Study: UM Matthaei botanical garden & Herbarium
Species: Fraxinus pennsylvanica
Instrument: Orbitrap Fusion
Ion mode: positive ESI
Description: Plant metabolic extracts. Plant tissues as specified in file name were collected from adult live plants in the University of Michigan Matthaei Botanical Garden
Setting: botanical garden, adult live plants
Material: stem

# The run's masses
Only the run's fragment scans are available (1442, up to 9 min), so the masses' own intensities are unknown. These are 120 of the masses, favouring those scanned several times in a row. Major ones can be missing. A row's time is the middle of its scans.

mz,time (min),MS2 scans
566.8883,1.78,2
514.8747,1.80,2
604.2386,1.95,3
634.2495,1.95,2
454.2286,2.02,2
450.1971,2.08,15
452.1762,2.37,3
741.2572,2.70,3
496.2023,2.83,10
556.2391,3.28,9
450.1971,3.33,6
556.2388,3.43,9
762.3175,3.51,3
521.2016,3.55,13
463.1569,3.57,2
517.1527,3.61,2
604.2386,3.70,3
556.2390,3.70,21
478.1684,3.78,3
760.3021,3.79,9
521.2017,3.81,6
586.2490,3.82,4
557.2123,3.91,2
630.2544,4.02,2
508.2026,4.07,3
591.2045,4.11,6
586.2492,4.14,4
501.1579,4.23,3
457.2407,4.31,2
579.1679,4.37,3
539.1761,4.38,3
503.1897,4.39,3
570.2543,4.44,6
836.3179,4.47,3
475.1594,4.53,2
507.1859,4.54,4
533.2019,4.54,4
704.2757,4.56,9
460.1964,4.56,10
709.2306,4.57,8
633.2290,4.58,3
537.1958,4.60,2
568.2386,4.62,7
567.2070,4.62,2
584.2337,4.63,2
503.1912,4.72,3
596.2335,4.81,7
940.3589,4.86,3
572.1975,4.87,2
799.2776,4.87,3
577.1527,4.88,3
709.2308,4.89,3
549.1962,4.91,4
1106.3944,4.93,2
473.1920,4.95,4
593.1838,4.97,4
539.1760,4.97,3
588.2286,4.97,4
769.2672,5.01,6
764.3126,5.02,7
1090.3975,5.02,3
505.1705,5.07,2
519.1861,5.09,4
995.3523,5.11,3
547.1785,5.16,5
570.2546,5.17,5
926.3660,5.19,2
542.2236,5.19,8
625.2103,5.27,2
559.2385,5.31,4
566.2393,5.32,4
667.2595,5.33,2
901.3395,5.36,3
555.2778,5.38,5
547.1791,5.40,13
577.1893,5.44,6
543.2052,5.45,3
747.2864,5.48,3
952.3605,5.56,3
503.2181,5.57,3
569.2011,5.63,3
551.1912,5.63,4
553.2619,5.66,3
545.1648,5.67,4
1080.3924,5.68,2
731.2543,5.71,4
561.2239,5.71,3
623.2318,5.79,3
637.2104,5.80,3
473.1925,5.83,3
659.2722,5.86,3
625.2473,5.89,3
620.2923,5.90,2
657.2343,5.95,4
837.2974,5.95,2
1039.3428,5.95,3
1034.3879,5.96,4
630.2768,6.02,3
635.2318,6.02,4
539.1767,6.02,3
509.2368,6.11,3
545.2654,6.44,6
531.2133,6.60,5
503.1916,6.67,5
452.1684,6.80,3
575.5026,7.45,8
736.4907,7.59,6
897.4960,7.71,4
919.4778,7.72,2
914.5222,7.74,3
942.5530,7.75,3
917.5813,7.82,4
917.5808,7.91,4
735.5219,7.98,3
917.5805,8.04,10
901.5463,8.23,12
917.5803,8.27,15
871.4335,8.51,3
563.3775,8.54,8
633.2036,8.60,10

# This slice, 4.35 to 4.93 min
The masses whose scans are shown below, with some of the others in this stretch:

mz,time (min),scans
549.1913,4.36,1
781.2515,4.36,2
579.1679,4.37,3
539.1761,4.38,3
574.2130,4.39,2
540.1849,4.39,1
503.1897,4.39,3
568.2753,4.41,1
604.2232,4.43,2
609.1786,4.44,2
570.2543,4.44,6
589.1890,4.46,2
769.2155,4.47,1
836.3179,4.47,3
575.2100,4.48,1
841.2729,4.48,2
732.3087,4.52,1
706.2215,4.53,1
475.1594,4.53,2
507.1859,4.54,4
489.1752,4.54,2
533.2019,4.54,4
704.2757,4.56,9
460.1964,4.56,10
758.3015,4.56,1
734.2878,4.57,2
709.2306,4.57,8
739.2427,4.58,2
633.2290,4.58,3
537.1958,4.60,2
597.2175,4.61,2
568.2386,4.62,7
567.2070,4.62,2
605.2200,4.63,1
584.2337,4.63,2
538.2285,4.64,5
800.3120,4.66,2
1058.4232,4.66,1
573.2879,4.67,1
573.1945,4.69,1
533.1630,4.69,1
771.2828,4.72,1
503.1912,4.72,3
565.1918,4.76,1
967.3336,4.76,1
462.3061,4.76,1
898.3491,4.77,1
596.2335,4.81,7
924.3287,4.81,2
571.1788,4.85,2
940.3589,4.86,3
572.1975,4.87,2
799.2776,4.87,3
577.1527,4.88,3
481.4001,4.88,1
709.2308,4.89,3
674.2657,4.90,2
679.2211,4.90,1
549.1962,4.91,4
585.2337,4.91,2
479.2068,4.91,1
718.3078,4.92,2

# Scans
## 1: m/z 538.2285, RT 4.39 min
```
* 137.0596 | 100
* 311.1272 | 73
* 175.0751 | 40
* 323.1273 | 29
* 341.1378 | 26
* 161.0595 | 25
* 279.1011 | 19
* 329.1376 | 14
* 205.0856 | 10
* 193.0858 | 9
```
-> [M+NH4]+ of C26H32O11; a weak lead is COc1cc(C2Oc3c(OC)cc(C=CCO)cc3C2COC2OC(CO)C(O)C(O)C2O)ccc1O or something close to it. Class: 2-arylbenzofuran flavonoids.
Peak formulas, by exact mass: 341.1378 C20H21O5+ | 329.1376 C19H21O5+ | 311.1272 C19H19O4+ | 279.1011 C18H15O3+ | 205.0856 C12H13O3+ | 193.0858 C11H13O3+ | 175.0751 C11H11O2+ | 161.0595 C10H9O2+ | 137.0596 C8H9O2+

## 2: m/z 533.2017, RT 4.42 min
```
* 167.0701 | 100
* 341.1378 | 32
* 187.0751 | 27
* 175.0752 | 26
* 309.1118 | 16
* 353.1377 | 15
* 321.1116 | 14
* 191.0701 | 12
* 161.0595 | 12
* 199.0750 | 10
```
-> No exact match. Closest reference: Dehydrodiconiferyl alcohol 4-O-beta-D-glucopyranoside, COc1cc(C2Oc3c(OC)cc(C=CCO)cc3C2CO)ccc1OC1OC(CO)C(O)C(O)C1O ([M+H-H2O]+ 503.1912), shifted by +30.0106 (+CH2O). (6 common, 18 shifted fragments) Ion formula C27H33O11+. The formula is firmer than the structure.
Peak formulas, by exact mass: 353.1377 C21H21O5+ | 341.1378 C20H21O5+ | 321.1116 C20H17O4+ | 309.1118 C19H17O4+ | 199.0750 C13H11O2+ | 191.0701 C11H11O3+ | 187.0751 C12H11O2+ | 175.0752 C11H11O2+ | 167.0701 C9H11O3+ | 161.0595 C10H9O2+

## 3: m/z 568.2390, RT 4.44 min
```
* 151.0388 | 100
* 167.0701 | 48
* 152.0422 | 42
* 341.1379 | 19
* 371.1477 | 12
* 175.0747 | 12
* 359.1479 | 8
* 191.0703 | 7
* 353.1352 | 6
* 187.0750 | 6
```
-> Likely formula C27H34O12 ([M+NH4]+, ion C27H38NO12+).
Structure candidates for C27H34O12 [M+NH4]+, most likely first: Eucommin A, COc1cc(C2OCC3C(c4cc(OC)c(OC5OC(CO)C(O)C(O)C5O)c(OC)c4)OCC23)ccc1O, p=24% | Scorzonoside, COc1cc(C2Oc3c(OC)cc(C=CCO)cc3C2CO)cc(OC)c1OC1OC(CO)C(O)C(O)C1O, p=11% | Isoeucommin A, COc1cc(C2OCC3C(c4cc(OC)c(O)c(OC)c4)OCC23)ccc1OC1OC(CO)C(O)C(O)C1O, p=3% | something else, p=62%
Peak formulas, by exact mass: 371.1477 C21H23O6+ | 359.1479 C20H23O6+ | 341.1379 C20H21O5+ | 191.0703 C11H11O3+ | 187.0750 C12H11O2+ | 175.0747 C11H11O2+ | 167.0701 C9H11O3+ | 151.0388 C8H7O3+

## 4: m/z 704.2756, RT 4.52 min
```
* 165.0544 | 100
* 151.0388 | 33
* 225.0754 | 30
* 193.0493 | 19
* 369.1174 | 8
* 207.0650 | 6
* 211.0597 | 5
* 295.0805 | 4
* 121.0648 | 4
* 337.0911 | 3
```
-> [M+NH4]+, C31H42O17, OC1C(O)C(COC(=O)CC2C(C(=O)OC)=COC(OC3OC(CO)C(O)C(O)C3O)C2=CC)OC(OCCc2ccc(O)cc2)C1O, Nuezhenide [level 2] A positional isomer or stereoisomer could give the same spectrum. (Lipids and lipid-like molecules / Saccharolipids).
Peak formulas, by exact mass: 369.1174 C17H21O9+ | 337.0911 C16H17O8+ | 295.0805 C14H15O7+ | 225.0754 C11H13O5+ | 211.0597 C10H11O5+ | 207.0650 C11H11O4+ | 193.0493 C10H9O4+ | 165.0544 C9H9O3+ | 151.0388 C8H7O3+ | 121.0648 C8H9O+

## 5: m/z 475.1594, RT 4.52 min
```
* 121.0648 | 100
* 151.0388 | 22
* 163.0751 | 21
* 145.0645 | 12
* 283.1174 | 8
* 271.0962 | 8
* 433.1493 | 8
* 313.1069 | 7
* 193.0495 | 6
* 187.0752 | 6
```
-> Composition C24H27O10+; not identified further.
Peak formulas, by exact mass: 433.1493 C22H25O9+ | 313.1069 C18H17O5+ | 283.1174 C14H19O6+ | 271.0962 C16H15O4+ | 193.0495 C10H9O4+ | 187.0752 C12H11O2+ | 163.0751 C10H11O2+ | 151.0388 C8H7O3+ | 145.0645 C10H9O+ | 121.0648 C8H9O+

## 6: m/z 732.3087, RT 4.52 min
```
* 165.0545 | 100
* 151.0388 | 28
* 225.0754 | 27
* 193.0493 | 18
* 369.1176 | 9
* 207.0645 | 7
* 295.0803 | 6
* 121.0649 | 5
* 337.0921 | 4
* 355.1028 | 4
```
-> Low-mass fragments fit 121.0649 C8H9O+. Ranked ion formulas (unconfirmed): C33H50NO17+, score 0.37.

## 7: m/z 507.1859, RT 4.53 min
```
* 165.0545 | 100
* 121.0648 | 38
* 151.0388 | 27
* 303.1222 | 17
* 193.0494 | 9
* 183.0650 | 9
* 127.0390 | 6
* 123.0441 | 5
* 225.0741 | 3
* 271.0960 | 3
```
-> Composition C25H31O11+; not identified further. Class: Prenol lipids.
Peak formulas, by exact mass: 303.1222 C17H19O5+ | 193.0494 C10H9O4+ | 183.0650 C9H11O4+ | 165.0545 C9H9O3+ | 151.0388 C8H7O3+ | 127.0390 C6H7O3+ | 123.0441 C7H7O2+ | 121.0648 C8H9O+

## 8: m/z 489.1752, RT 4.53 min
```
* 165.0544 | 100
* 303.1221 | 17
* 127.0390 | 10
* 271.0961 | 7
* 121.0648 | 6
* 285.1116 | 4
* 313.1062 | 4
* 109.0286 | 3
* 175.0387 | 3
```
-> Composition C25H29O10+; not identified further. Another ion of the same compound would help confirm this.
Peak formulas, by exact mass: 303.1221 C17H19O5+ | 285.1116 C17H17O4+ | 271.0961 C16H15O4+ | 165.0544 C9H9O3+ | 127.0390 C6H7O3+ | 121.0648 C8H9O+

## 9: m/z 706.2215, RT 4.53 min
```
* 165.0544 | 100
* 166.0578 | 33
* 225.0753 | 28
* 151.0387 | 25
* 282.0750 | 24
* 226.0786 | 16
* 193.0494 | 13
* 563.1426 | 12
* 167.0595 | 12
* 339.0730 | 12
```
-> Ranked ion formulas (unconfirmed): C33H37N3NaO13+, score 0.44.

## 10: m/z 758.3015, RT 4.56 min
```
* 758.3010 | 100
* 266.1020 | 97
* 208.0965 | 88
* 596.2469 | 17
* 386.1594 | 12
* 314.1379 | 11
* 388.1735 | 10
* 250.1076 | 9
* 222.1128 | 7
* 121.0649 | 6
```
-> Ion formula probably C36H49NNaO15+. Another ion of the same compound would help confirm this.
Peak formulas, by exact mass: 758.3010 precursor | 596.2469 C30H39NNaO10+ | 388.1735 C19H27NNaO6+ | 386.1594 C21H24NO6+ | 314.1379 C18H20NO4+ | 266.1020 C13H16NO5+ | 250.1076 C13H16NO4+ | 222.1128 C12H16NO3+ | 208.0965 C11H14NO3+ | 121.0649 C8H9O+

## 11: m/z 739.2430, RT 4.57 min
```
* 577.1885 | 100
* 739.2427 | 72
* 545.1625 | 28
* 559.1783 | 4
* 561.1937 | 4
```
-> Likely formula C32H44O18 ([M+Na]+, ion C32H44NaO18+). Class: Saccharolipids.
Structure candidates for C32H44O18 [M+Na]+, most likely first: CC=C1C(OC2OC(CO)C(O)C(O)C2O)OC=C(C(=O)OC)C1CC(=O)OCC1OC(OCCc2ccc(OC)c(O)c2)C(O)C(O)C1O (in silico), p=14% | something else, p=86%
Peak formulas, by exact mass: 739.2427 precursor | 577.1885 C26H34NaO13+ | 559.1783 C26H32NaO12+ | 545.1625 C25H30NaO12+

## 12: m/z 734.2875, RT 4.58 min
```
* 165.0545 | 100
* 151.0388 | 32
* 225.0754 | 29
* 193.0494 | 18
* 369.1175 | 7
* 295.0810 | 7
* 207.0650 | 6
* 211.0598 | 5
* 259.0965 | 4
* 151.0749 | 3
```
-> Comes out with scan 11, and together they fit one molecule, C32H44O18, as [M+Na]+ there and [M+NH4]+ here. That would make the ion C32H48NO18+.
Peak formulas, by exact mass: 369.1175 C17H21O9+ | 259.0965 C15H15O4+ | 225.0754 C11H13O5+ | 211.0598 C10H11O5+ | 207.0650 C11H11O4+ | 193.0494 C10H9O4+ | 165.0545 C9H9O3+ | 151.0388 C8H7O3+

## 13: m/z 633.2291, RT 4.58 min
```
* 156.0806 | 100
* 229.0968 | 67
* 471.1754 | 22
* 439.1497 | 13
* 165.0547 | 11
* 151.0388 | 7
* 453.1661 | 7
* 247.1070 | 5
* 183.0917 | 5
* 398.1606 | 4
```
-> Ion formula probably C33H38NaO11+. Another ion of the same compound would help confirm this.

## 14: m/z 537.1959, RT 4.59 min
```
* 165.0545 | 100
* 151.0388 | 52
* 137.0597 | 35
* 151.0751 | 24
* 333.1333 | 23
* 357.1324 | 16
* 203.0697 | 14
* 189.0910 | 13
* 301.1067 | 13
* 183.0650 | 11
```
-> Ion formula probably C26H33O12+.
Peak formulas, by exact mass: 357.1324 C20H21O6+ | 333.1333 C18H21O6+ | 301.1067 C17H17O5+ | 203.0697 C12H11O3+ | 189.0910 C12H13O2+ | 183.0650 C9H11O4+ | 165.0545 C9H9O3+ | 151.0751 C9H11O2+ | 151.0388 C8H7O3+ | 137.0597 C8H9O2+

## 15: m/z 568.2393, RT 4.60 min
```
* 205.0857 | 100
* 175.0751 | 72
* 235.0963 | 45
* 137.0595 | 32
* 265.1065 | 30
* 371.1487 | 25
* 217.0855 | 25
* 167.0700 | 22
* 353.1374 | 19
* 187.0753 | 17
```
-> [M+NH4]+ of C27H34O12; a weak lead is Isoeucommin A, COc1cc(C2OCC3C(c4cc(OC)c(O)c(OC)c4)OCC23)ccc1OC1OC(CO)C(O)C(O)C1O or something close to it. Class: Lignan glycosides.
Structure candidates for C27H34O12 [M+NH4]+, most likely first: Isoeucommin A, COc1cc(C2OCC3C(c4cc(OC)c(O)c(OC)c4)OCC23)ccc1OC1OC(CO)C(O)C(O)C1O, p=26% | Eucommin A, COc1cc(C2OCC3C(c4cc(OC)c(OC5OC(CO)C(O)C(O)C5O)c(OC)c4)OCC23)ccc1O, p=11% | something else, p=63%
Peak formulas, by exact mass: 371.1487 C21H23O6+ | 265.1065 C14H17O5+ | 235.0963 C13H15O4+ | 217.0855 C13H13O3+ | 205.0857 C12H13O3+ | 187.0753 C12H11O2+ | 175.0751 C11H11O2+ | 167.0700 C9H11O3+ | 137.0595 C8H9O2+

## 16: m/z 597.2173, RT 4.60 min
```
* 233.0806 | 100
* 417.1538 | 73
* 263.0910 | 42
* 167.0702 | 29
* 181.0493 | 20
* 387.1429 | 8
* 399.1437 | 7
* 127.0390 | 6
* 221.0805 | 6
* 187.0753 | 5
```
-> [M+H]+ of C28H36O14; a weak lead is COc1cc(C(=O)C2COC(c3cc(OC)c(OC4OC(CO)C(O)C(O)C4O)c(OC)c3)C2CO)cc(OC)c1O or something close to it. Class: Lignan glycosides.
Peak formulas, by exact mass: 417.1538 C22H25O8+ | 399.1437 C22H23O7+ | 387.1429 C21H23O7+ | 263.0910 C14H15O5+ | 233.0806 C13H13O4+ | 221.0805 C12H13O4+ | 187.0753 C12H11O2+ | 181.0493 C9H9O4+ | 167.0702 C9H11O3+ | 127.0390 C6H7O3+

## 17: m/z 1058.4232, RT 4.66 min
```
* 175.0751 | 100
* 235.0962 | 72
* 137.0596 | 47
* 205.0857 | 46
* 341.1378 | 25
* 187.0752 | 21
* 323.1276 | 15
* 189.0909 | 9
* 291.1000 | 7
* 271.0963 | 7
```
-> This mass peaks at the same time as that of scan 1, and together they fit one molecule, C26H32O11, as [M+NH4]+ there and [2M+NH4]+ here. So this ion is probably C52H68NO22+.
Peak formulas, by exact mass: 341.1378 C20H21O5+ | 323.1276 C20H19O4+ | 271.0963 C16H15O4+ | 235.0962 C13H15O4+ | 205.0857 C12H13O3+ | 189.0909 C12H13O2+ | 187.0752 C12H11O2+ | 175.0751 C11H11O2+ | 137.0596 C8H9O2+

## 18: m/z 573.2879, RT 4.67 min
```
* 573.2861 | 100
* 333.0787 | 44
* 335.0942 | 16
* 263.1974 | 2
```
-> Likely formula C26H46O12 ([M+Na]+, ion C26H46NaO12+).
Peak formulas, by exact mass: 573.2861 precursor | 335.0942 C11H20NaO10+ | 333.0787 C11H18NaO10+ | 263.1974 C15H28NaO2+

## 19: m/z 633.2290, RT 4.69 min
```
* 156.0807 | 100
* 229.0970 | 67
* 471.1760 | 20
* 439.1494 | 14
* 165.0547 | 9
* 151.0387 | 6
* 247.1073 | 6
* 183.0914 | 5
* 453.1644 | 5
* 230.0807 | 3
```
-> Losses from the precursor: C6H10O5 to 471.1760. Low-mass fragments fit 156.0807 C11H10N+. Ranked ion formulas (unconfirmed): C30H37N2O13+, score 0.43.

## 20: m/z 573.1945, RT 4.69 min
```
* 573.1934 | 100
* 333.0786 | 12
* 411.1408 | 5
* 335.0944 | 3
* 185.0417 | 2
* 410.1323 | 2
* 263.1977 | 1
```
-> Elutes with scan 15, and the two masses fit one molecule, C27H34O12, as [M+NH4]+ there and [M+Na]+ here. The ion is then C27H34NaO12+.
Peak formulas, by exact mass: 573.1934 precursor | 411.1408 C21H24NaO7+ | 410.1323 C21H23NaO7+• | 335.0944 C11H20NaO10+ | 333.0786 C11H18NaO10+ | 263.1977 C15H28NaO2+ | 185.0417 C6H10NaO5+

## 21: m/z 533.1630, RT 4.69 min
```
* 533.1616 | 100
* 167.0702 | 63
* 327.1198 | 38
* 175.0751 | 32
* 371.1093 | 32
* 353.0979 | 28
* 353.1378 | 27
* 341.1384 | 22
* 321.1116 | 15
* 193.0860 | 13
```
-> Ion formula probably C24H30NaO12+.
Peak formulas, by exact mass: 533.1616 precursor | 371.1093 C18H20NaO7+ | 353.1378 C21H21O5+ | 341.1384 C20H21O5+ | 327.1198 C17H20NaO5+ | 193.0860 C11H13O3+ | 175.0751 C11H11O2+ | 167.0702 C9H11O3+

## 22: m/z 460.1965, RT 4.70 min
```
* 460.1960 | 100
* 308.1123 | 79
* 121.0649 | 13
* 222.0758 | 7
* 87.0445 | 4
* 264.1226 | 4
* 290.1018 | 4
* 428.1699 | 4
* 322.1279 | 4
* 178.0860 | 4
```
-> Ion formula probably C24H30NO8+. Another ion of the same compound would help confirm this.
Peak formulas, by exact mass: 460.1960 precursor | 428.1699 C23H26NO7+ | 322.1279 C16H20NO6+ | 308.1123 C15H18NO6+ | 290.1018 C15H16NO5+ | 264.1226 C14H18NO4+ | 222.0758 C11H12NO4+ | 178.0860 C10H12NO2+ | 121.0649 C8H9O+ | 87.0445 C4H7O2+

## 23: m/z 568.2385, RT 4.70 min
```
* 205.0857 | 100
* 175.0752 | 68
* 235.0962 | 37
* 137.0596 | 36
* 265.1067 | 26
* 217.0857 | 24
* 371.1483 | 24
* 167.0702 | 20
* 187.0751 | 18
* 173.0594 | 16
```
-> [M+NH4]+ of C27H34O12; a weak lead is Isoeucommin A, COc1cc(C2OCC3C(c4cc(OC)c(O)c(OC)c4)OCC23)ccc1OC1OC(CO)C(O)C(O)C1O or something close to it. Class: Lignan glycosides.
Structure candidates for C27H34O12 [M+NH4]+, most likely first: Isoeucommin A, COc1cc(C2OCC3C(c4cc(OC)c(O)c(OC)c4)OCC23)ccc1OC1OC(CO)C(O)C(O)C1O, p=26% | Eucommin A, COc1cc(C2OCC3C(c4cc(OC)c(OC5OC(CO)C(O)C(O)C5O)c(OC)c4)OCC23)ccc1O, p=11% | something else, p=63%
Peak formulas, by exact mass: 371.1483 C21H23O6+ | 265.1067 C14H17O5+ | 235.0962 C13H15O4+ | 217.0857 C13H13O3+ | 205.0857 C12H13O3+ | 187.0751 C12H11O2+ | 175.0752 C11H11O2+ | 173.0594 C11H9O2+ | 167.0702 C9H11O3+ | 137.0596 C8H9O2+

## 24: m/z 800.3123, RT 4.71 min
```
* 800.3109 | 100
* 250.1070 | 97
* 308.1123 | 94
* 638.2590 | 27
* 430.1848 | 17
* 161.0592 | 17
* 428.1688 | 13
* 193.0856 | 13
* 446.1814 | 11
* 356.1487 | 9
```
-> Losses from the precursor: C6H10O5 to 638.2590.

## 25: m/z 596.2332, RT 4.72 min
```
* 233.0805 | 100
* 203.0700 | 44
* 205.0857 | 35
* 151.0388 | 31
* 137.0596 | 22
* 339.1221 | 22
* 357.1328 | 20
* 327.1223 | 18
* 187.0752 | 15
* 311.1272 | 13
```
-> [M+NH4]+, C28H34O13, C(O)C1OC(Oc2ccc(C3OCC4C(c5ccc(O)c(OC)c5)OCC34OC(C)=O)cc2OC)C(O)C(O)C1O, 8-Hydroxypinoresinol-acetat [level 2] Regioisomers cannot be ruled out by MS2. Compound class: Lignans, neolignans and related compounds > Lignan glycosides.
Peak formulas, by exact mass: 357.1328 C20H21O6+ | 339.1221 C20H19O5+ | 327.1223 C19H19O5+ | 311.1272 C19H19O4+ | 233.0805 C13H13O4+ | 205.0857 C12H13O3+ | 203.0700 C12H11O3+ | 187.0752 C12H11O2+ | 151.0388 C8H7O3+ | 137.0596 C8H9O2+

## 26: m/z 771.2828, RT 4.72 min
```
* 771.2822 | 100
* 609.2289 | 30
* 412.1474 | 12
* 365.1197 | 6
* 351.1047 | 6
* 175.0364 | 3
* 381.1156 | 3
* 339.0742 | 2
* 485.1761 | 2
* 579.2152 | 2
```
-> Likely formula C37H48O16 ([M+Na]+, ion C37H48NaO16+).
Structure candidates for C37H48O16 [M+Na]+, most likely first: COc1cc(C(O)C(CO)Oc2c(OC)cc(C3Oc4c(OC)cc(CCCO)cc4C3CO)cc2OC)ccc1OC1OC(CO)C(O)C(O)C1O (in silico), p=13% | COc1cc(CC2COC(c3cc(OC)c(OC(CO)C(O)c4ccc(OC5OC(CO)C(O)C(O)C5O)c(OC)c4)c(OC)c3)C2CO)ccc1O (in silico), p=7% | something else, p=80%
Peak formulas, by exact mass: 771.2822 precursor | 609.2289 C31H38NaO11+ | 485.1761 C24H30NaO9+ | 412.1474 C21H25NaO7+• | 381.1156 C16H22NaO9+ | 365.1197 C16H22NaO8+ | 351.1047 C15H20NaO8+ | 175.0364 C8H8NaO3+

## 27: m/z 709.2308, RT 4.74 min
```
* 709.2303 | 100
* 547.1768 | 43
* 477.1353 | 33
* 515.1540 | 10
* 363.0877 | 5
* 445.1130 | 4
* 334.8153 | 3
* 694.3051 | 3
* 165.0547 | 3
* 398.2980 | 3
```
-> This mass peaks at the same time as that of scan 4, and together they fit one molecule, C31H42O17, as [M+NH4]+ there and [M+Na]+ here. Going by this scan only: [M+Na]+ of C31H42O17; a weak lead is CC=C1C(OC2OC(CO)C(O)C(O)C2O)OC=C(C(=O)OC)C1CC(=O)OC1C(CO)OC(OCCc2ccc(O)cc2)C(O)C1O or something close to it.
Peak formulas, by exact mass: 709.2303 precursor | 547.1768 C25H32NaO12+ | 477.1353 C21H26NaO11+ | 445.1130 C22H21O10+ | 165.0547 C9H9O3+

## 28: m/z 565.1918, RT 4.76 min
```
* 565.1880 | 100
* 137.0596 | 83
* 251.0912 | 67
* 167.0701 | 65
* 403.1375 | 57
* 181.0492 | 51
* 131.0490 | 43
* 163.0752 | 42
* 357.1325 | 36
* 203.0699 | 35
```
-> Composition C27H33O13+; not identified further. Class: Lignan glycosides.
Peak formulas, by exact mass: 565.1880 precursor | 403.1375 C21H23O8+ | 357.1325 C20H21O6+ | 251.0912 C13H15O5+ | 203.0699 C12H11O3+ | 181.0492 C9H9O4+ | 167.0701 C9H11O3+ | 163.0752 C10H11O2+ | 137.0596 C8H9O2+ | 131.0490 C9H7O+

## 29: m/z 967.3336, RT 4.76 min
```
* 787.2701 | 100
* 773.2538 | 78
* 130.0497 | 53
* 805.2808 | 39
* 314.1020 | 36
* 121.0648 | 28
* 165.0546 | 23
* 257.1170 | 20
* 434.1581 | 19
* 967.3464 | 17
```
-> Ion formula probably C45H57O23+. What was isolated is the M+2 isotope of that ion.

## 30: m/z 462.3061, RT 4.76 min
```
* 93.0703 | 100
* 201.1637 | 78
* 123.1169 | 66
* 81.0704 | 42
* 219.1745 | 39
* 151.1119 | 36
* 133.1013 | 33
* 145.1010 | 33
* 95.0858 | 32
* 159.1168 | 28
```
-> Likely formula C23H40O8 ([M+NH4]+, ion C23H44NO8+).
Peak formulas, by exact mass: 219.1745 C15H23O+ | 201.1637 C15H21+ | 159.1168 C12H15+ | 151.1119 C10H15O+ | 145.1010 C11H13+ | 133.1013 C10H13+ | 123.1169 C9H15+ | 95.0858 C7H11+ | 93.0703 C7H9+ | 81.0704 C6H9+

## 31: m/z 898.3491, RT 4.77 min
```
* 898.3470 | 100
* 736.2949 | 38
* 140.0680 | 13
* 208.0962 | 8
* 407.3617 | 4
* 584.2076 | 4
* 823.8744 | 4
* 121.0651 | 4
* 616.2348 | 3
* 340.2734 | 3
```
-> Losses from the precursor: C6H10O5 to 736.2949. Low-mass fragments fit 121.0651 C8H9O+.

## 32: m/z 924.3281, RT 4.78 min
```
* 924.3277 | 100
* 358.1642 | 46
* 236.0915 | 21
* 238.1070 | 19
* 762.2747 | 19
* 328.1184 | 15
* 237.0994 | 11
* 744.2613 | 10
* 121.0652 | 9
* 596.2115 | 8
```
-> Losses from the precursor: C6H10O5 to 762.2747. Low-mass fragments fit 121.0652 C8H9O+.

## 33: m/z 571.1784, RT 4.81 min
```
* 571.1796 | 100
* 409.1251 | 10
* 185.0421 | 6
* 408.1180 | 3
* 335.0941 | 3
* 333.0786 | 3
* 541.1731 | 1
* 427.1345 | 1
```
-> Likely formula C27H32O12 ([M+Na]+, ion C27H32NaO12+).
Peak formulas, by exact mass: 571.1796 precursor | 427.1345 C21H24NaO8+ | 409.1251 C21H22NaO7+ | 408.1180 C21H21NaO7+• | 335.0941 C11H20NaO10+ | 333.0786 C11H18NaO10+ | 185.0421 C6H10NaO5+

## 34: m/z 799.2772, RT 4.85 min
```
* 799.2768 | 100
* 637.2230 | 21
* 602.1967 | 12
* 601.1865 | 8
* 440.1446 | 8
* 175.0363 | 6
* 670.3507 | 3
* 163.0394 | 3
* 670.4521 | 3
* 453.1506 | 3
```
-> Likely formula C38H48O17 ([M+Na]+, ion C38H48NaO17+). Class: Lignan glycosides. A better scan would help confirm this.
Peak formulas, by exact mass: 799.2768 precursor | 637.2230 C32H38NaO12+ | 601.1865 C28H34NaO13+ | 453.1506 C23H26NaO8+ | 175.0363 C8H8NaO3+ | 163.0394 C9H7O3+

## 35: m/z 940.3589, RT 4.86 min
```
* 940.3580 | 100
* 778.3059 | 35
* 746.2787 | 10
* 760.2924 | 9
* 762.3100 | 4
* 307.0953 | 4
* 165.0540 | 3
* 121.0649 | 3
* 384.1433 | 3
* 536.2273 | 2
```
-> Losses from the precursor: C6H10O5 to 778.3059. Low-mass fragments fit 121.0649 C8H9O+.

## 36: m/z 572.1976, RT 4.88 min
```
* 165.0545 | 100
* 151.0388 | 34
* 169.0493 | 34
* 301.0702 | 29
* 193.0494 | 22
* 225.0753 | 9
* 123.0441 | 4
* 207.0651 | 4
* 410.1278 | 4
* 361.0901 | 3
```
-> Likely formula C25H30O14 ([M+NH4]+, ion C25H34NO14+).
Peak formulas, by exact mass: 301.0702 C16H13O6+ | 225.0753 C11H13O5+ | 207.0651 C11H11O4+ | 193.0494 C10H9O4+ | 169.0493 C8H9O4+ | 165.0545 C9H9O3+ | 151.0388 C8H7O3+ | 123.0441 C7H7O2+

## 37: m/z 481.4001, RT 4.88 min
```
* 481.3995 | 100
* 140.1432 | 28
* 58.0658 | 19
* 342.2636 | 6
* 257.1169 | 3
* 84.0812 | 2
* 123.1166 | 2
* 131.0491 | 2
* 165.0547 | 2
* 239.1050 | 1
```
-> [M+H]+ of C28H52N2O4, probably Bis(2,2,6,6-tetramethyl-4-piperidyl)sebacate, CC1(C)CC(OC(=O)CCCCCCCCC(=O)OC2CC(C)(C)NC(C)(C)C2)CC(C)(C)N1. Class: Fatty Acyls.
Structure candidates for C28H52N2O4 [M+H]+, most likely first: Bis(2,2,6,6-tetramethyl-4-piperidyl)sebacate, CC1(C)CC(OC(=O)CCCCCCCCC(=O)OC2CC(C)(C)NC(C)(C)C2)CC(C)(C)N1, p=77% | something else, p=23%
Peak formulas, by exact mass: 481.3995 precursor | 342.2636 C19H36NO4+ (*OC(=O)CCCCCCCCC(=O)OC1CC(C)(C)NC(C)(C)C1) | 165.0547 C9H9O3+ | 140.1432 C9H18N+ (*C1CC(C)(C)NC(C)(C)C1) | 131.0491 C9H7O+ | 123.1166 C9H15+ | 84.0812 C5H10N+ tetrahydropyridinium (piperidine type) | 58.0658 C3H8N+

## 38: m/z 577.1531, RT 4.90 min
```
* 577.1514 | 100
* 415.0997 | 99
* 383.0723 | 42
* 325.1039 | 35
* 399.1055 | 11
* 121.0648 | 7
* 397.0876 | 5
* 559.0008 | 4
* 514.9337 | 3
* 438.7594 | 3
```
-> Comes out with scan 36, and the two masses fit one molecule, C25H30O14, as [M+NH4]+ there and [M+Na]+ here. [M+Na]+ of C25H30O14; a weak lead is COC(=O)C1=COC(OC2OC(CO)C(O)C(O)C2O)C(=CC(=O)OCCc2ccc(O)cc2)C1CC(=O)O or something close to it. Class: Prenol lipids.
Peak formulas, by exact mass: 577.1514 precursor | 415.0997 C19H20NaO9+ | 399.1055 C19H20NaO8+ | 383.0723 C18H16NaO8+ | 325.1039 C17H18NaO5+ | 121.0648 C8H9O+

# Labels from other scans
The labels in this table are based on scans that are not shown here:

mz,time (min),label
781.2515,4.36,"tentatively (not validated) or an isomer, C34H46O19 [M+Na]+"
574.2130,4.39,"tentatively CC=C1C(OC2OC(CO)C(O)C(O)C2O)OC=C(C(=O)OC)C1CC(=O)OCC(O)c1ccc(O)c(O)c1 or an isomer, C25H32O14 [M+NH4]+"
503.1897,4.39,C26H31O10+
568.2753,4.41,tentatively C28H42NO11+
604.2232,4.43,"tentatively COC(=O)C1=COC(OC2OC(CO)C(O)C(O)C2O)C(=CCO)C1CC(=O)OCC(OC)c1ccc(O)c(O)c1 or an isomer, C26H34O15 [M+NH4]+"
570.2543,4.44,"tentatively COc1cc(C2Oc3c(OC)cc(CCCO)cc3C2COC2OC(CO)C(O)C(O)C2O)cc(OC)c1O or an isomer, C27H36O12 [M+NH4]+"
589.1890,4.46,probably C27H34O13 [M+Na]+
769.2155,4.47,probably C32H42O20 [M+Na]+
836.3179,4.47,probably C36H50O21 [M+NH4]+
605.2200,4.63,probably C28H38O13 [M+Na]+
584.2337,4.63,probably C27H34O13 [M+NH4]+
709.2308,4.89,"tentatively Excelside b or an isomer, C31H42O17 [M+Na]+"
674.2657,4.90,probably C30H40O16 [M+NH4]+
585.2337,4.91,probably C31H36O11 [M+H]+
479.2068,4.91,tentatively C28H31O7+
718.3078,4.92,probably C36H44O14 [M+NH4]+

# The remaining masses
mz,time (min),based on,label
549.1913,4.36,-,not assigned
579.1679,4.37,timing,probably [M+Na]+ of the molecule that gives 574.2130 (C25H32O14)
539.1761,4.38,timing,probably [M+H-H2O]+ of the molecule that gives 574.2130 (C25H32O14)
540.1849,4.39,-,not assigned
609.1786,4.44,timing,probably [M+Na]+ of the molecule that gives 604.2232 (C26H34O15)
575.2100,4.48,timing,probably [M+Na]+ of the molecule that gives 570.2543 (C27H36O12)
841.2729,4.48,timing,probably [M+Na]+ of the molecule that gives 836.3179 (C36H50O21)
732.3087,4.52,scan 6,not assigned
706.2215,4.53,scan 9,not assigned
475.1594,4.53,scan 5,C24H27O10+
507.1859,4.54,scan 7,C25H31O11+
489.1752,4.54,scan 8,probably C25H29O10+
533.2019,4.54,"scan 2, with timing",probably [M+H-H2O]+ of the molecule that gives 568.2386 (tentatively Isoeucommin A or an isomer)
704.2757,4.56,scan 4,"putatively Nuezhenide or an isomer, C31H42O17 [M+NH4]+"
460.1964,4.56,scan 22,tentatively C24H30NO8+
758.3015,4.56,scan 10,tentatively C36H49NNaO15+
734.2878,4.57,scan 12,probably C32H44O18 [M+NH4]+
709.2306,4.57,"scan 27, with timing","tentatively CC=C1C(OC2OC(CO)C(O)C(O)C2O)OC=C(C(=O)OC)C1CC(=O)OC1C(CO)OC(OCCc2ccc(O)cc2)C(O)C1O or an isomer, C31H42O17 [M+Na]+, though it may just be [M+Na]+ of the molecule that gives 704.2757 (putatively Nuezhenide or an isomer)"
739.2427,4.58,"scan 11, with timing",probably [M+Na]+ of the molecule that gives 734.2878 (C32H44O18)
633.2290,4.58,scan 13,tentatively C33H38NaO11+
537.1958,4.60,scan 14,tentatively C26H33O12+
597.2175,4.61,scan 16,"tentatively COc1cc(C(=O)C2COC(c3cc(OC)c(OC4OC(CO)C(O)C(O)C4O)c(OC)c3)C2CO)cc(OC)c1O or an isomer, C28H36O14 [M+H]+"
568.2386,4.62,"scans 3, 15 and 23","tentatively Isoeucommin A or an isomer, C27H34O12 [M+NH4]+"
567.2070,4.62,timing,probably [M+H]+ of the molecule that gives 584.2337 (C27H34O13)
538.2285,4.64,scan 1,"tentatively COc1cc(C2Oc3c(OC)cc(C=CCO)cc3C2COC2OC(CO)C(O)C(O)C2O)ccc1O or an isomer, C26H32O11 [M+NH4]+"
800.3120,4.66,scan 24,not assigned
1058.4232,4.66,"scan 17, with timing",probably [2M+NH4]+ of the molecule that gives 538.2285 (C26H32O11)
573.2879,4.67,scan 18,probably C26H46O12 [M+Na]+
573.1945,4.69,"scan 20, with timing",probably [M+Na]+ of the molecule that gives 568.2386 (tentatively Isoeucommin A or an isomer)
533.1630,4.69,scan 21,tentatively C24H30NaO12+
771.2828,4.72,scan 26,probably C37H48O16 [M+Na]+
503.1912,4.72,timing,probably [M+H-H2O]+ of the molecule that gives 538.2285 (C26H32O11)
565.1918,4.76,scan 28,C27H33O13+
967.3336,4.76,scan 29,perhaps an isotope peak of C45H57O23+
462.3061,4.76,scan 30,probably C23H40O8 [M+NH4]+
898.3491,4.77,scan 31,not assigned
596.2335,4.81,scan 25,"putatively 8-Hydroxypinoresinol-acetat or an isomer, C28H34O13 [M+NH4]+"
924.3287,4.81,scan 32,not assigned
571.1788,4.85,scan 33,probably C27H32O12 [M+Na]+
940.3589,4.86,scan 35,not assigned
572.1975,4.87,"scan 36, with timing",probably [M+NH4]+ of the molecule that gives 577.1527 (C25H30O14)
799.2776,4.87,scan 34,probably C38H48O17 [M+Na]+
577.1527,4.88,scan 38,"tentatively COC(=O)C1=COC(OC2OC(CO)C(O)C(O)C2O)C(=CC(=O)OCCc2ccc(O)cc2)C1CC(=O)O or an isomer, C25H30O14 [M+Na]+"
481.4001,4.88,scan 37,"likely Bis(2,2,6,6-tetramethyl-4-piperidyl)sebacate, C28H52N2O4 [M+H]+, usually a lab contaminant"
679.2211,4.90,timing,probably [M+Na]+ of the molecule that gives 674.2657 (C30H40O16)
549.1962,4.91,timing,probably [M+H]+ of the molecule that gives 571.1788 (C27H32O12)

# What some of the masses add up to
- At 4.39 min, 3 masses probably come from one molecule, tentatively CC=C1C(OC2OC(CO)C(O)C(O)C2O)OC=C(C(=O)OC)C1CC(=O)OCC(O)c1ccc(O)c(O)c1 or an isomer (C25H32O14): 574.2130 [M+NH4]+, 579.1679 [M+Na]+ and 539.1761 [M+H-H2O]+.
- At 4.43 min, 2 masses probably come from one molecule, tentatively COC(=O)C1=COC(OC2OC(CO)C(O)C(O)C2O)C(=CCO)C1CC(=O)OCC(OC)c1ccc(O)c(O)c1 or an isomer (C26H34O15): 604.2232 [M+NH4]+ and 609.1786 [M+Na]+.
- At 4.44 min, 2 masses probably come from one molecule, tentatively COc1cc(C2Oc3c(OC)cc(CCCO)cc3C2COC2OC(CO)C(O)C(O)C2O)cc(OC)c1O or an isomer (C27H36O12): 570.2543 [M+NH4]+ and 575.2100 [M+Na]+.
- At 4.47 min, 2 masses probably come from one molecule, C36H50O21: 836.3179 [M+NH4]+ and 841.2729 [M+Na]+.
- At 4.57 min, 2 masses probably come from one molecule, C32H44O18: 734.2878 [M+NH4]+ and 739.2427 [M+Na]+.
- At 4.62 min, 3 masses probably come from one molecule, tentatively Isoeucommin A or an isomer (C27H34O12): 568.2386 [M+NH4]+, 573.1945 [M+Na]+ and 533.2019 [M+H-H2O]+.
- At 4.63 min, 2 masses probably come from one molecule, C27H34O13: 584.2337 [M+NH4]+ and 567.2070 [M+H]+.
- At 4.64 min, 3 masses probably come from one molecule, tentatively COc1cc(C2Oc3c(OC)cc(C=CCO)cc3C2COC2OC(CO)C(O)C(O)C2O)ccc1O or an isomer (C26H32O11): 538.2285 [M+NH4]+, 503.1912 [M+H-H2O]+ and 1058.4232 [2M+NH4]+.
- At 4.85 min, 2 masses probably come from one molecule, C27H32O12: 571.1788 [M+Na]+ and 549.1962 [M+H]+.
- At 4.88 min, 2 masses probably come from one molecule, tentatively COC(=O)C1=COC(OC2OC(CO)C(O)C(O)C2O)C(=CC(=O)OCCc2ccc(O)cc2)C1CC(=O)O or an isomer (C25H30O14): 577.1527 [M+Na]+ and 572.1975 [M+NH4]+.
- At 4.90 min, 2 masses probably come from one molecule, C30H40O16: 674.2657 [M+NH4]+ and 679.2211 [M+Na]+.